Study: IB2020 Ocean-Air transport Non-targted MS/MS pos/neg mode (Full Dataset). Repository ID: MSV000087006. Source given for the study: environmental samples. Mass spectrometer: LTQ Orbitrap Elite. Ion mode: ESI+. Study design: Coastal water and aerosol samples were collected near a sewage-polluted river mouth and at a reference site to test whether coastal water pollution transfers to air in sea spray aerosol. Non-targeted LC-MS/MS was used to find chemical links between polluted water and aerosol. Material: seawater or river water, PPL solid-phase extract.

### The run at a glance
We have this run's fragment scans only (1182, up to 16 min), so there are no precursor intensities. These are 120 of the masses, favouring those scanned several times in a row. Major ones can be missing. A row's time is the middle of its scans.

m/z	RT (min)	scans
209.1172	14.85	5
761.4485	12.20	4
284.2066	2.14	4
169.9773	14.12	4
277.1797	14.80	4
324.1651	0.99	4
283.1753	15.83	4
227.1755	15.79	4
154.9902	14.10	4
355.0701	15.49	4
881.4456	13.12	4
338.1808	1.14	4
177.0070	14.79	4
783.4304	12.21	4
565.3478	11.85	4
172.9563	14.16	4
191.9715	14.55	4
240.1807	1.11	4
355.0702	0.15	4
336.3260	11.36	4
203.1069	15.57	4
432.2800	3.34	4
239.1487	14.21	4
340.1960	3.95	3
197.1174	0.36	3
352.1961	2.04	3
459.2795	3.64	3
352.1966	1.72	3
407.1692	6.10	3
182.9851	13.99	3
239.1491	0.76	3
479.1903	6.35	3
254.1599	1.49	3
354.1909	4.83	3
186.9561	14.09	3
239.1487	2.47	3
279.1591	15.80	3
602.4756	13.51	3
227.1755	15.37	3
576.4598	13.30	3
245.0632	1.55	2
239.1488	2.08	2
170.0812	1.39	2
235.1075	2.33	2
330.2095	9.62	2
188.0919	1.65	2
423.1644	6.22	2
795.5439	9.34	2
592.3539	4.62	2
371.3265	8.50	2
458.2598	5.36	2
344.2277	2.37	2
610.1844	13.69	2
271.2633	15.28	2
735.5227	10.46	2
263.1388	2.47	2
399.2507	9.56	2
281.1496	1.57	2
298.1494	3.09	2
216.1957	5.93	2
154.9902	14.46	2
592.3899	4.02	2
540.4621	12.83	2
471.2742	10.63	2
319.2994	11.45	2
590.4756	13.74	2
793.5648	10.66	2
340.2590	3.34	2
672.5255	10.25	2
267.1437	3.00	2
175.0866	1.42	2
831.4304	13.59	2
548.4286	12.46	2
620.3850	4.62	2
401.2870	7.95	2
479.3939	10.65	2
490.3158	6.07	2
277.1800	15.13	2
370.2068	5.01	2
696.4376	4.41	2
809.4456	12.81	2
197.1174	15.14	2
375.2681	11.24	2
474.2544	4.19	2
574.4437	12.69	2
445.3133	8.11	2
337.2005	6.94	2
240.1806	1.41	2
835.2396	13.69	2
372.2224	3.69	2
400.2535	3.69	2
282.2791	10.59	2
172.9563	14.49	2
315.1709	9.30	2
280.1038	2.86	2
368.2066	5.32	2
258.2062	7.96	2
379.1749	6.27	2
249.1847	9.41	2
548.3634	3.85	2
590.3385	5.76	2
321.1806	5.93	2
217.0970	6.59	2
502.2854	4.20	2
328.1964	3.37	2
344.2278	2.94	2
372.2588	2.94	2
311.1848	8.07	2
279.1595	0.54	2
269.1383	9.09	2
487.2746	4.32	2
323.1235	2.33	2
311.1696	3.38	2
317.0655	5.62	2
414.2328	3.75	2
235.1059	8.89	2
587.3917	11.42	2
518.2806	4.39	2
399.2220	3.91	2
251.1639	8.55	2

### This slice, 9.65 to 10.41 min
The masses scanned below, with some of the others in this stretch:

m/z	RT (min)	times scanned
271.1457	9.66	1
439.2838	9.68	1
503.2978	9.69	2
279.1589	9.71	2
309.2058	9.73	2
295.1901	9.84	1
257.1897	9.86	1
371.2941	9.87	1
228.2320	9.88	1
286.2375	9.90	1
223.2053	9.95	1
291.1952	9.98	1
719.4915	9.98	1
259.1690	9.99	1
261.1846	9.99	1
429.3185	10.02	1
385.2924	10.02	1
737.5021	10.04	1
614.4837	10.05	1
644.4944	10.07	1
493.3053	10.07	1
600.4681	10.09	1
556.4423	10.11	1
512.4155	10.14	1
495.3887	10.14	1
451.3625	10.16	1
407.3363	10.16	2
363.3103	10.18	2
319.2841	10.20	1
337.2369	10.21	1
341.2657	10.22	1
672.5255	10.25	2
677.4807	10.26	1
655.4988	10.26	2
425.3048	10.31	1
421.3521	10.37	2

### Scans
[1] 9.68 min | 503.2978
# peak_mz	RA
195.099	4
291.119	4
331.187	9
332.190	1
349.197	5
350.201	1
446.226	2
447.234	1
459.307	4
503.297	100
Likely formula C27H44O7 ([M+Na]+, ion C27H44NaO7+). (p = 0.73).
Peaks:
  195.099 = C9H16NaO3+
  291.119 = C14H20NaO5+
  331.187 = C18H28NaO4+
  349.197 = C18H30NaO5+
  446.226 = C23H35NaO7+•
  447.234 = C23H36NaO7+
  459.307 = C26H44NaO5+
  503.297 = C27H44NaO7+ precursor

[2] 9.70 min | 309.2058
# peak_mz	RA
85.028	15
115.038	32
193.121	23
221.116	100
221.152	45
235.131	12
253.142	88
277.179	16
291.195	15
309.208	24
The ion is C18H29O4+. (p = 1.00).
Peaks:
  85.028 = C4H5O2+
  115.038 = C5H7O3+
  193.121 = C12H17O2+
  221.116 = C13H17O3+
  221.152 = C14H21O2+
  235.131 = C14H19O3+
  253.142 = C14H21O4+
  277.179 = C17H25O3+
  291.195 = C18H27O3+
  309.208 = C18H29O4+ precursor

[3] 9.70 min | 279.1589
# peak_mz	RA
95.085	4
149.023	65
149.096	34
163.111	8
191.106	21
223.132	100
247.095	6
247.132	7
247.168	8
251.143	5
Likely formula C16H22O4 ([M+H]+, ion C16H23O4+). (p = 1.00).
Structure candidates for C16H22O4 [M+H]+, most likely first:
  0.16 Dibutyl phthalate, CCCCOC(=O)c1ccccc1C(=O)OCCCC
  0.06 Diisobutyl phthalate, CC(C)COC(=O)c1ccccc1C(=O)OCC(C)C
  0.78 something else
Peaks:
  95.085 = C7H11+
  149.023 = C8H5O3+
  149.096 = C10H13O+
  163.111 = C11H15O+
  191.106 = C12H15O2+
  223.132 = C13H19O3+
  247.132 = C15H19O3+

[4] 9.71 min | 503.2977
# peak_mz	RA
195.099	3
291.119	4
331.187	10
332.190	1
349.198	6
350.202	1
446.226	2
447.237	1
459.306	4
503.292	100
Neutral losses: CO2 to 459.306. Formula candidates: C27H44NaO7+, score 0.55. The first would be C27H44O7 as [M+Na]+. Under C27H44NaO7+: peaks explained: 459.306 C26H44NaO5+, 349.198 C18H30NaO5+, 331.187 C18H28NaO4+, 291.119 C14H20NaO5+, 195.099 C9H16NaO3+.

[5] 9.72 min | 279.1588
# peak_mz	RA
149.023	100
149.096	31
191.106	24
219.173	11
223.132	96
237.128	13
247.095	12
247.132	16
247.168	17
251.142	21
Likely formula C16H22O4 ([M+H]+, ion C16H23O4+). (p = 1.00). Likely class: Benzene and substituted derivatives.
Structure candidates for C16H22O4 [M+H]+, most likely first:
  0.16 Dibutyl phthalate, CCCCOC(=O)c1ccccc1C(=O)OCCCC
  0.08 Diisobutyl phthalate, CC(C)COC(=O)c1ccccc1C(=O)OCC(C)C
  0.06 Octyl hydrogen phthalate, CCCCCCCCOC(=O)c1ccccc1C(=O)O
  0.06 Di-tert-butyl phthalate, CC(C)(C)OC(=O)c1ccccc1C(=O)OC(C)(C)C
  0.06 MEHP, CCCCC(CC)COC(=O)c1ccccc1C(=O)O
  0.58 something else
Peaks:
  149.023 = C8H5O3+
  149.096 = C10H13O+
  191.106 = C12H15O2+
  223.132 = C13H19O3+
  247.132 = C15H19O3+

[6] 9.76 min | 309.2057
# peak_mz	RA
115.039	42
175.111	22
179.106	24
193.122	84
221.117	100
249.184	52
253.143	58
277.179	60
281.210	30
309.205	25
The ion is C18H29O4+. (p = 0.93).
Peaks:
  115.039 = C5H7O3+
  175.111 = C12H15O+
  179.106 = C11H15O2+
  193.122 = C12H17O2+
  221.117 = C13H17O3+
  249.184 = C16H25O2+
  253.143 = C14H21O4+
  277.179 = C17H25O3+
  281.210 = C17H29O3+
  309.205 = C18H29O4+ precursor

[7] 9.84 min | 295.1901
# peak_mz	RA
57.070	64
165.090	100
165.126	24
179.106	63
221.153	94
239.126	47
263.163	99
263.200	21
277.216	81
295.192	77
Likely formula C17H26O4 ([M+H]+, ion C17H27O4+). (p = 0.84).
Peaks:
  57.070 = C4H9+
  165.090 = C10H13O2+
  165.126 = C11H17O+
  179.106 = C11H15O2+
  221.153 = C14H21O2+
  239.126 = C13H19O4+
  263.163 = C16H23O3+
  295.192 = C17H27O4+ precursor

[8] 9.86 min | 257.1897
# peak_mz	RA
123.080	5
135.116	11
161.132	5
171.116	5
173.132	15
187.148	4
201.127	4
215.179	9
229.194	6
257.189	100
The ion is C18H25O+. (p = 1.00).
Peaks:
  123.080 = C8H11O+
  135.116 = C10H15+
  161.132 = C12H17+
  171.116 = C13H15+
  173.132 = C13H17+
  187.148 = C14H19+
  201.127 = C14H17O+
  215.179 = C16H23+
  229.194 = C17H25+
  257.189 = C18H25O+ precursor

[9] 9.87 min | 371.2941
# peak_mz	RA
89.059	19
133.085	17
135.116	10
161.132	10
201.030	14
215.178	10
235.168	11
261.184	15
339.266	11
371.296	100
Neutral losses: CH4O to 339.266. Low-mass fragments fit 161.132 C12H17+, 135.116 C10H15+, 133.085 C6H13O3+, 89.059 C4H9O2+. Possible markers: 133.085 (polyethylene glycol unit), 89.059 (polyethylene glycol unit).

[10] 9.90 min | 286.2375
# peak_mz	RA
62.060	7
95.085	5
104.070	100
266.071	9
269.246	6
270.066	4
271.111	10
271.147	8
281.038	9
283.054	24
The ion is C16H32NO3+. (p = 0.99).
Peaks:
  62.060 = C2H8NO+
  95.085 = C7H11+
  104.070 = C4H10NO2+

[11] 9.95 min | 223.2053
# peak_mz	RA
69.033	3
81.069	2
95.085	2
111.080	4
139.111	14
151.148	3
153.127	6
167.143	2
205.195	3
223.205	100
Likely formula C15H26O ([M+H]+, ion C15H27O+). (p = 0.99).
Peaks:
  69.033 = C4H5O+
  81.069 = C6H9+
  95.085 = C7H11+
  111.080 = C7H11O+
  139.111 = C9H15O+
  151.148 = C11H19+
  153.127 = C10H17O+
  167.143 = C11H19O+
  205.195 = C15H25+
  223.205 = C15H27O+ precursor

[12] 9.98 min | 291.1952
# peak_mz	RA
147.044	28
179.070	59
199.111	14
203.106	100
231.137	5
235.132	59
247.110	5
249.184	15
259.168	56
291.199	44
Tentatively COC(=O)C=Cc1cc(C(C)(C)C)c(O)c(C(C)(C)C)c1 (C18H26O3, [M+H]+). (p = 0.56).
Structure candidates for C18H26O3 [M+H]+, most likely first:
  0.56 COC(=O)C=Cc1cc(C(C)(C)C)c(O)c(C(C)(C)C)c1
  0.09 COC(=O)C=Cc1cc(C(C)(C)C)cc(C(C)(C)C)c1O
  0.35 something else
Peaks:
  147.044 = C9H7O2+
  179.070 = C10H11O3+
  203.106 = C13H15O2+
  231.137 = C15H19O2+
  235.132 = C14H19O3+
  249.184 = C16H25O2+
  259.168 = C17H23O2+

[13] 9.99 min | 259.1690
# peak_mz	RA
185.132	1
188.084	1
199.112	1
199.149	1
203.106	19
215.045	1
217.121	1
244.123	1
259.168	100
The ion is C17H23O2+. (p = 0.99).
Peaks:
  185.132 = C14H17+
  199.112 = C14H15O+
  203.106 = C13H15O2+
  217.121 = C14H17O2+
  259.168 = C17H23O2+ precursor

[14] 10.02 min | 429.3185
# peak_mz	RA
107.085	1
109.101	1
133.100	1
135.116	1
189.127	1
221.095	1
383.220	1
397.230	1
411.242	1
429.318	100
Best ion formula, uncertain: C22H46NaO6+. This ion alone may not settle the call.

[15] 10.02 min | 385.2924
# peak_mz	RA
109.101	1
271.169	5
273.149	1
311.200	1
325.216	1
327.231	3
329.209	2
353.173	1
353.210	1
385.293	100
The ion is C20H42NaO5+. This ion alone may not settle the call.

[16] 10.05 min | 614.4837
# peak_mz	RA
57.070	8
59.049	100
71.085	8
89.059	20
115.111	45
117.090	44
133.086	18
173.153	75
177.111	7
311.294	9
Likely formula C31H64O10 ([M+NH4]+, ion C31H68NO10+). (p = 0.98).
Peaks:
  57.070 = C4H9+
  59.049 = C3H7O+
  71.085 = C5H11+
  89.059 = C4H9O2+
  115.111 = C7H15O+
  117.090 = C6H13O2+
  133.086 = C6H13O3+
  173.153 = C10H21O2+
  177.111 = C8H17O4+
  311.294 = C20H39O2+

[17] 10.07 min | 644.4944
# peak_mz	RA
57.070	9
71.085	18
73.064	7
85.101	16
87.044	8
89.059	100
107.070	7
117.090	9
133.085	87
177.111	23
[M+NH4]+ of C32H66O11; a weak lead is CCCCCCCCCCCCOCCOCCOCCOCCOCCOCCOCCOCCOCCOCCO or something close to it. (p = 0.52). Likely class: Organooxygen compounds.
Peaks:
  57.070 = C4H9+
  71.085 = C5H11+
  73.064 = C4H9O+
  85.101 = C6H13+
  87.044 = C4H7O2+
  89.059 = C4H9O2+
  107.070 = C4H11O3+
  117.090 = C6H13O2+
  133.085 = C6H13O3+
  177.111 = C8H17O4+

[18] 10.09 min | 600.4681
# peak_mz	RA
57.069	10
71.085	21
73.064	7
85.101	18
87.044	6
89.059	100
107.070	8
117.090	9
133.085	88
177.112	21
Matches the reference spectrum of Polidocanol. Formula C30H62O10, ion [M+NH4]+, structure CCCCCCCCCCCCOCCOCCOCCOCCOCCOCCOCCOCCOCCO. Branching and double-bond position are not determined by this spectrum.
Peaks:
  57.069 = C4H9+
  71.085 = C5H11+
  73.064 = C4H9O+
  85.101 = C6H13+
  87.044 = C4H7O2+
  89.059 = C4H9O2+
  107.070 = C4H11O3+
  117.090 = C6H13O2+
  133.085 = C6H13O3+
  177.112 = C8H17O4+

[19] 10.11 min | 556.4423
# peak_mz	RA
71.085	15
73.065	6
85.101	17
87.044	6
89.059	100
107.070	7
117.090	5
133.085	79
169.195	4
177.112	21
[M+NH4]+ of C28H58O9; a weak lead is Octaethylene glycol monododecyl ether, CCCCCCCCCCCCOCCOCCOCCOCCOCCOCCOCCOCCO or something close to it. (p = 0.56).
Peaks:
  71.085 = C5H11+
  73.065 = C4H9O+
  85.101 = C6H13+
  87.044 = C4H7O2+
  89.059 = C4H9O2+
  107.070 = C4H11O3+
  117.090 = C6H13O2+
  133.085 = C6H13O3+
  169.195 = C12H25+
  177.112 = C8H17O4+

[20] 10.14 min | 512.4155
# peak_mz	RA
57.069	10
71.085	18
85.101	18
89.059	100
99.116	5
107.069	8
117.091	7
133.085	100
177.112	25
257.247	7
[M+NH4]+ of C26H54O8; a weak lead is Dodecylheptaglycol, CCCCCCCCCCCCOCCOCCOCCOCCOCCOCCOCCO or something close to it. (p = 0.68).
Peaks:
  57.069 = C4H9+
  71.085 = C5H11+
  85.101 = C6H13+
  89.059 = C4H9O2+
  99.116 = C7H15+
  107.069 = C4H11O3+
  117.091 = C6H13O2+
  133.085 = C6H13O3+
  177.112 = C8H17O4+

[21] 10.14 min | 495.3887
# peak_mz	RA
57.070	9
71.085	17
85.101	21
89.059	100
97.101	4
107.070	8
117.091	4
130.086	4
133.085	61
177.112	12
Comes out with scan 20, and together they fit one molecule, C26H54O8, as [M+NH4]+ there and [M+H]+ here. The ion is then C26H55O8+.
Peaks:
  57.070 = C4H9+
  71.085 = C5H11+
  85.101 = C6H13+
  89.059 = C4H9O2+
  97.101 = C7H13+
  107.070 = C4H11O3+
  117.091 = C6H13O2+
  133.085 = C6H13O3+
  177.112 = C8H17O4+

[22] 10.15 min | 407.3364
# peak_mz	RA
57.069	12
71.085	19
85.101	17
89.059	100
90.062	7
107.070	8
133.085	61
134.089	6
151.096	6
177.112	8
Level 2: Laureth-5 | C22H46O6 | [M+H]+ | O(CCOCCOCCO)CCOCCOCCCCCCCCCCCC Chain isomers are possible.
Peaks:
  57.069 = C4H9+
  71.085 = C5H11+
  85.101 = C6H13+
  151.096 = C6H15O4+

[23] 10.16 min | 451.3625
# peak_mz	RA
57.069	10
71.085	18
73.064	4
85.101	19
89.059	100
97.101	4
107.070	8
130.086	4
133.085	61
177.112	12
The ion is C24H51O7+. (p = 1.00). Likely class: Organooxygen compounds.
Peaks:
  57.069 = C4H9+
  71.085 = C5H11+
  73.064 = C4H9O+
  85.101 = C6H13+
  107.070 = C4H11O3+

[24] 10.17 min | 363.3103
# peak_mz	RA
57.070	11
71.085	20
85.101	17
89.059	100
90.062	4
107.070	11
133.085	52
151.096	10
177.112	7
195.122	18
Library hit: 3,6,9,12-Tetraoxatetracosan-1-ol; C20H42O5; [M+H]+; CCCCCCCCCCCCOCCOCCOCCOCCO. Chain isomers are possible.
Peaks:
  57.070 = C4H9+
  71.085 = C5H11+
  85.101 = C6H13+
  107.070 = C4H11O3+
  151.096 = C6H15O4+
  195.122 = C8H19O5+

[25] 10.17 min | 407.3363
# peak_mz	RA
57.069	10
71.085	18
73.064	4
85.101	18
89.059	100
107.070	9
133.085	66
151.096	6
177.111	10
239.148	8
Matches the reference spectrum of Laureth-5. Formula C22H46O6, ion [M+H]+, structure C(CCC)CCCCCCCCOCCOCCOCCOCCOCCO. Chain isomers are possible.
Peaks:
  57.069 = C4H9+
  71.085 = C5H11+
  73.064 = C4H9O+
  85.101 = C6H13+
  151.096 = C6H15O4+
  239.148 = C10H23O6+

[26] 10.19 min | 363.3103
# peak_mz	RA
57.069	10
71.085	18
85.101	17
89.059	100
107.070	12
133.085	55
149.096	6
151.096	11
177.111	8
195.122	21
[M+H]+ of C20H42O5. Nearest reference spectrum 3,6,9,12-Tetraoxatetracosan-1-ol, CCCCCCCCCCCCOCCOCCOCCOCCO; the fit is partial, so an isomer is as likely. Branching and double-bond position are not determined by this spectrum.
Peaks:
  57.069 = C4H9+
  71.085 = C5H11+
  85.101 = C6H13+
  107.070 = C4H11O3+
  151.096 = C6H15O4+
  195.122 = C8H19O5+

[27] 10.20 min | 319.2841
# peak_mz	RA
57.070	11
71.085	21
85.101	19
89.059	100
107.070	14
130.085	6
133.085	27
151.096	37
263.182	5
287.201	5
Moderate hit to Triethylene Glycol Monododecyl Ether, CCCCCCCCCCCCOCCOCCOCCO; C18H38O4 as [M+H]+. The formula is firmer than the structure. Chain isomers are possible.
Peaks:
  57.070 = C4H9+
  71.085 = C5H11+
  85.101 = C6H13+
  107.070 = C4H11O3+
  151.096 = C6H15O4+

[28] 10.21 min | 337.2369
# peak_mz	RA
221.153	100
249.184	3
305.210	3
The ion is C20H33O4+. (p = 1.00).
Peaks:
  221.153 = C14H21O2+

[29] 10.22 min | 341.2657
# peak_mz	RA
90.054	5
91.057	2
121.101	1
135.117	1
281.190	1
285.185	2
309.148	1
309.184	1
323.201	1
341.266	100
Appears at about the same time as scan 27, and together they fit one molecule, C18H38O4, as [M+H]+ there and [M+Na]+ here. The ion is then C18H38NaO4+.

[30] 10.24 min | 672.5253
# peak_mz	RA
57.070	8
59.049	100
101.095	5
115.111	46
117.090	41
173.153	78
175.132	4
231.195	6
Likely formula C34H70O11 ([M+NH4]+, ion C34H74NO11+). (p = 0.97). Likely class: Organooxygen compounds.
Structure candidates for C34H70O11 [M+NH4]+, most likely first:
  0.20 CCCCOC(C)COC(C)COC(C)COC(C)COC(C)COC(C)COC(C)COC(C)COC(C)COC(C)CO
  0.18 CCCCOCC(C)OCC(C)OCC(C)OCC(C)OCC(C)OCC(C)OCC(C)OCC(C)OCC(C)OCC(C)O (in silico)
  0.62 something else
Peaks:
  57.070 = C4H9+
  59.049 = C3H7O+
  101.095 = C6H13O+
  115.111 = C7H15O+
  117.090 = C6H13O2+
  173.153 = C10H21O2+
  175.132 = C9H19O3+
  231.195 = C13H27O3+

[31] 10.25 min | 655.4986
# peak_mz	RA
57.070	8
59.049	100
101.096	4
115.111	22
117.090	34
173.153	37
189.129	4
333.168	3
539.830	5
Elutes with scan 30, and together they fit one molecule, C34H70O11, as [M+NH4]+ there and [M+H]+ here. The ion is then C34H71O11+.
Structure candidates for C34H70O11 [M+H]+, most likely first:
  0.26 CCCCOC(C)COC(C)COC(C)COC(C)COC(C)COC(C)COC(C)COC(C)COC(C)COC(C)CO
  0.08 CCCCOCC(C)OCC(C)OCC(C)OCC(C)OCC(C)OCC(C)OCC(C)OCC(C)OCC(C)OCC(C)O (in silico)
  0.66 something else
Peaks:
  57.070 = C4H9+
  59.049 = C3H7O+
  115.111 = C7H15O+
  117.090 = C6H13O2+
  173.153 = C10H21O2+

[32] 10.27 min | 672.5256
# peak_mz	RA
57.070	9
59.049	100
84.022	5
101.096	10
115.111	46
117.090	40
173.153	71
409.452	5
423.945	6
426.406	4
Likely formula C34H70O11 ([M+NH4]+, ion C34H74NO11+). (p = 0.95).
Structure candidates for C34H70O11 [M+NH4]+, most likely first:
  0.20 CCCCOC(C)COC(C)COC(C)COC(C)COC(C)COC(C)COC(C)COC(C)COC(C)COC(C)CO
  0.18 CCCCOCC(C)OCC(C)OCC(C)OCC(C)OCC(C)OCC(C)OCC(C)OCC(C)OCC(C)OCC(C)O (in silico)
  0.62 something else
Peaks:
  57.070 = C4H9+
  59.049 = C3H7O+
  101.096 = C6H13O+
  115.111 = C7H15O+
  117.090 = C6H13O2+
  173.153 = C10H21O2+

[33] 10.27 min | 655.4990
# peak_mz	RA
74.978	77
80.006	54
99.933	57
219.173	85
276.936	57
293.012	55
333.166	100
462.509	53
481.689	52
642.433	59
Elutes with scan 30, and together they fit one molecule, C34H70O11, as [M+NH4]+ there and [M+H]+ here. That would make the ion C34H71O11+.

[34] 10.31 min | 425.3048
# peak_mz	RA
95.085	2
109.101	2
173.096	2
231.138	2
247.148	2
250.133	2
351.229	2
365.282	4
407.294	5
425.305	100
The ion is C28H41O3+. (p = 0.94).
Peaks:
  95.085 = C7H11+
  109.101 = C8H13+
  173.096 = C12H13O+
  250.133 = C18H18O+•
  351.229 = C24H31O2+
  365.282 = C26H37O+
  425.305 = C28H41O3+ precursor

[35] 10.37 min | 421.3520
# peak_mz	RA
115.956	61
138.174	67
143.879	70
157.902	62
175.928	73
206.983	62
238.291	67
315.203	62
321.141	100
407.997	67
The ion is C23H49O6+. A better scan would help confirm this.

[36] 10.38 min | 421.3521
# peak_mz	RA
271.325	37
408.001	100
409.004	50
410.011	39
The ion is C23H49O6+. A better scan would help confirm this.

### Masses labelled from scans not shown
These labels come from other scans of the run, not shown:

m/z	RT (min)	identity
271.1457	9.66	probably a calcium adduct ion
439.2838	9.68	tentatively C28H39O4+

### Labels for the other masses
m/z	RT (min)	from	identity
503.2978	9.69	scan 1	probably C27H44O7 [M+Na]+
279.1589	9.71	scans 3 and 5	probably C16H22O4 [M+H]+
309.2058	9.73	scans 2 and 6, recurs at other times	C18H29O4+ (perhaps background, or a peak's tail)
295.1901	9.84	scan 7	probably C17H26O4 [M+H]+
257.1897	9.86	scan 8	C18H25O+
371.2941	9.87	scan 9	not assigned
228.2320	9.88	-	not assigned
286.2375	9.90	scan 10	C16H32NO3+
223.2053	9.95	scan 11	probably C15H26O [M+H]+
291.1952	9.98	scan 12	tentatively COC(=O)C=Cc1cc(C(C)(C)C)c(O)c(C(C)(C)C)c1, C18H26O3 [M+H]+, usually a lab contaminant
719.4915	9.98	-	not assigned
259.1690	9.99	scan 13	C17H23O2+
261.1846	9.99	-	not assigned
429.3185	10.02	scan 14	tentatively C22H46NaO6+
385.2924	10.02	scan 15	probably C20H42NaO5+
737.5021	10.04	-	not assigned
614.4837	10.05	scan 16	probably C31H64O10 [M+NH4]+
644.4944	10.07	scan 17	tentatively CCCCCCCCCCCCOCCOCCOCCOCCOCCOCCOCCOCCOCCOCCO or an isomer, C32H66O11 [M+NH4]+, usually a lab contaminant
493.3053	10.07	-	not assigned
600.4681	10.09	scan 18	putatively Polidocanol or an isomer, C30H62O10 [M+NH4]+, usually a lab contaminant
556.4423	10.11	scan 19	tentatively Octaethylene glycol monododecyl ether or an isomer, C28H58O9 [M+NH4]+, usually a lab contaminant
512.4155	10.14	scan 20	tentatively Dodecylheptaglycol or an isomer, C26H54O8 [M+NH4]+, usually a lab contaminant
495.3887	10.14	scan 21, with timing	probably [M+H]+ of the molecule that gives 512.4155 (tentatively Dodecylheptaglycol or an isomer), usually a lab contaminant
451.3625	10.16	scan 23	C24H51O7+, in a PEG-type series, so probably a contaminant
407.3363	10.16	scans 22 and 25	putatively Laureth-5 or an isomer, C22H46O6 [M+H]+, usually a lab contaminant
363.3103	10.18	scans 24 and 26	putatively 3,6,9,12-Tetraoxatetracosan-1-ol or an isomer, C20H42O5 [M+H]+, usually a lab contaminant
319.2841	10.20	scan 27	tentatively Triethylene Glycol Monododecyl Ether or an isomer, C18H38O4 [M+H]+, usually a lab contaminant
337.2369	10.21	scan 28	C20H33O4+
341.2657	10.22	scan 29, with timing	probably [M+Na]+ of the molecule that gives 319.2841 (tentatively Triethylene Glycol Monododecyl Ether or an isomer), usually a lab contaminant
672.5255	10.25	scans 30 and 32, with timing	probably [M+NH4]+ of the molecule that gives 655.4988 (C34H70O11)
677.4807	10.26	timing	probably [M+Na]+ of the molecule that gives 655.4988 (C34H70O11)
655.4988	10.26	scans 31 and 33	probably C34H70O11 [M+H]+
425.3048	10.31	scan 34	C28H41O3+
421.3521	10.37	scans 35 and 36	probably C23H49O6+

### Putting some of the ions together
- At 10.14 min, 2 masses probably come from one molecule, tentatively Dodecylheptaglycol or an isomer (C26H54O8), usually a lab contaminant: 512.4155 [M+NH4]+ and 495.3887 [M+H]+.
- At 10.20 min, 2 masses probably come from one molecule, tentatively Triethylene Glycol Monododecyl Ether or an isomer (C18H38O4), usually a lab contaminant: 319.2841 [M+H]+ and 341.2657 [M+Na]+.
- At 10.26 min, 3 masses probably come from one molecule, C34H70O11: 655.4988 [M+H]+, 677.4807 [M+Na]+ and 672.5255 [M+NH4]+.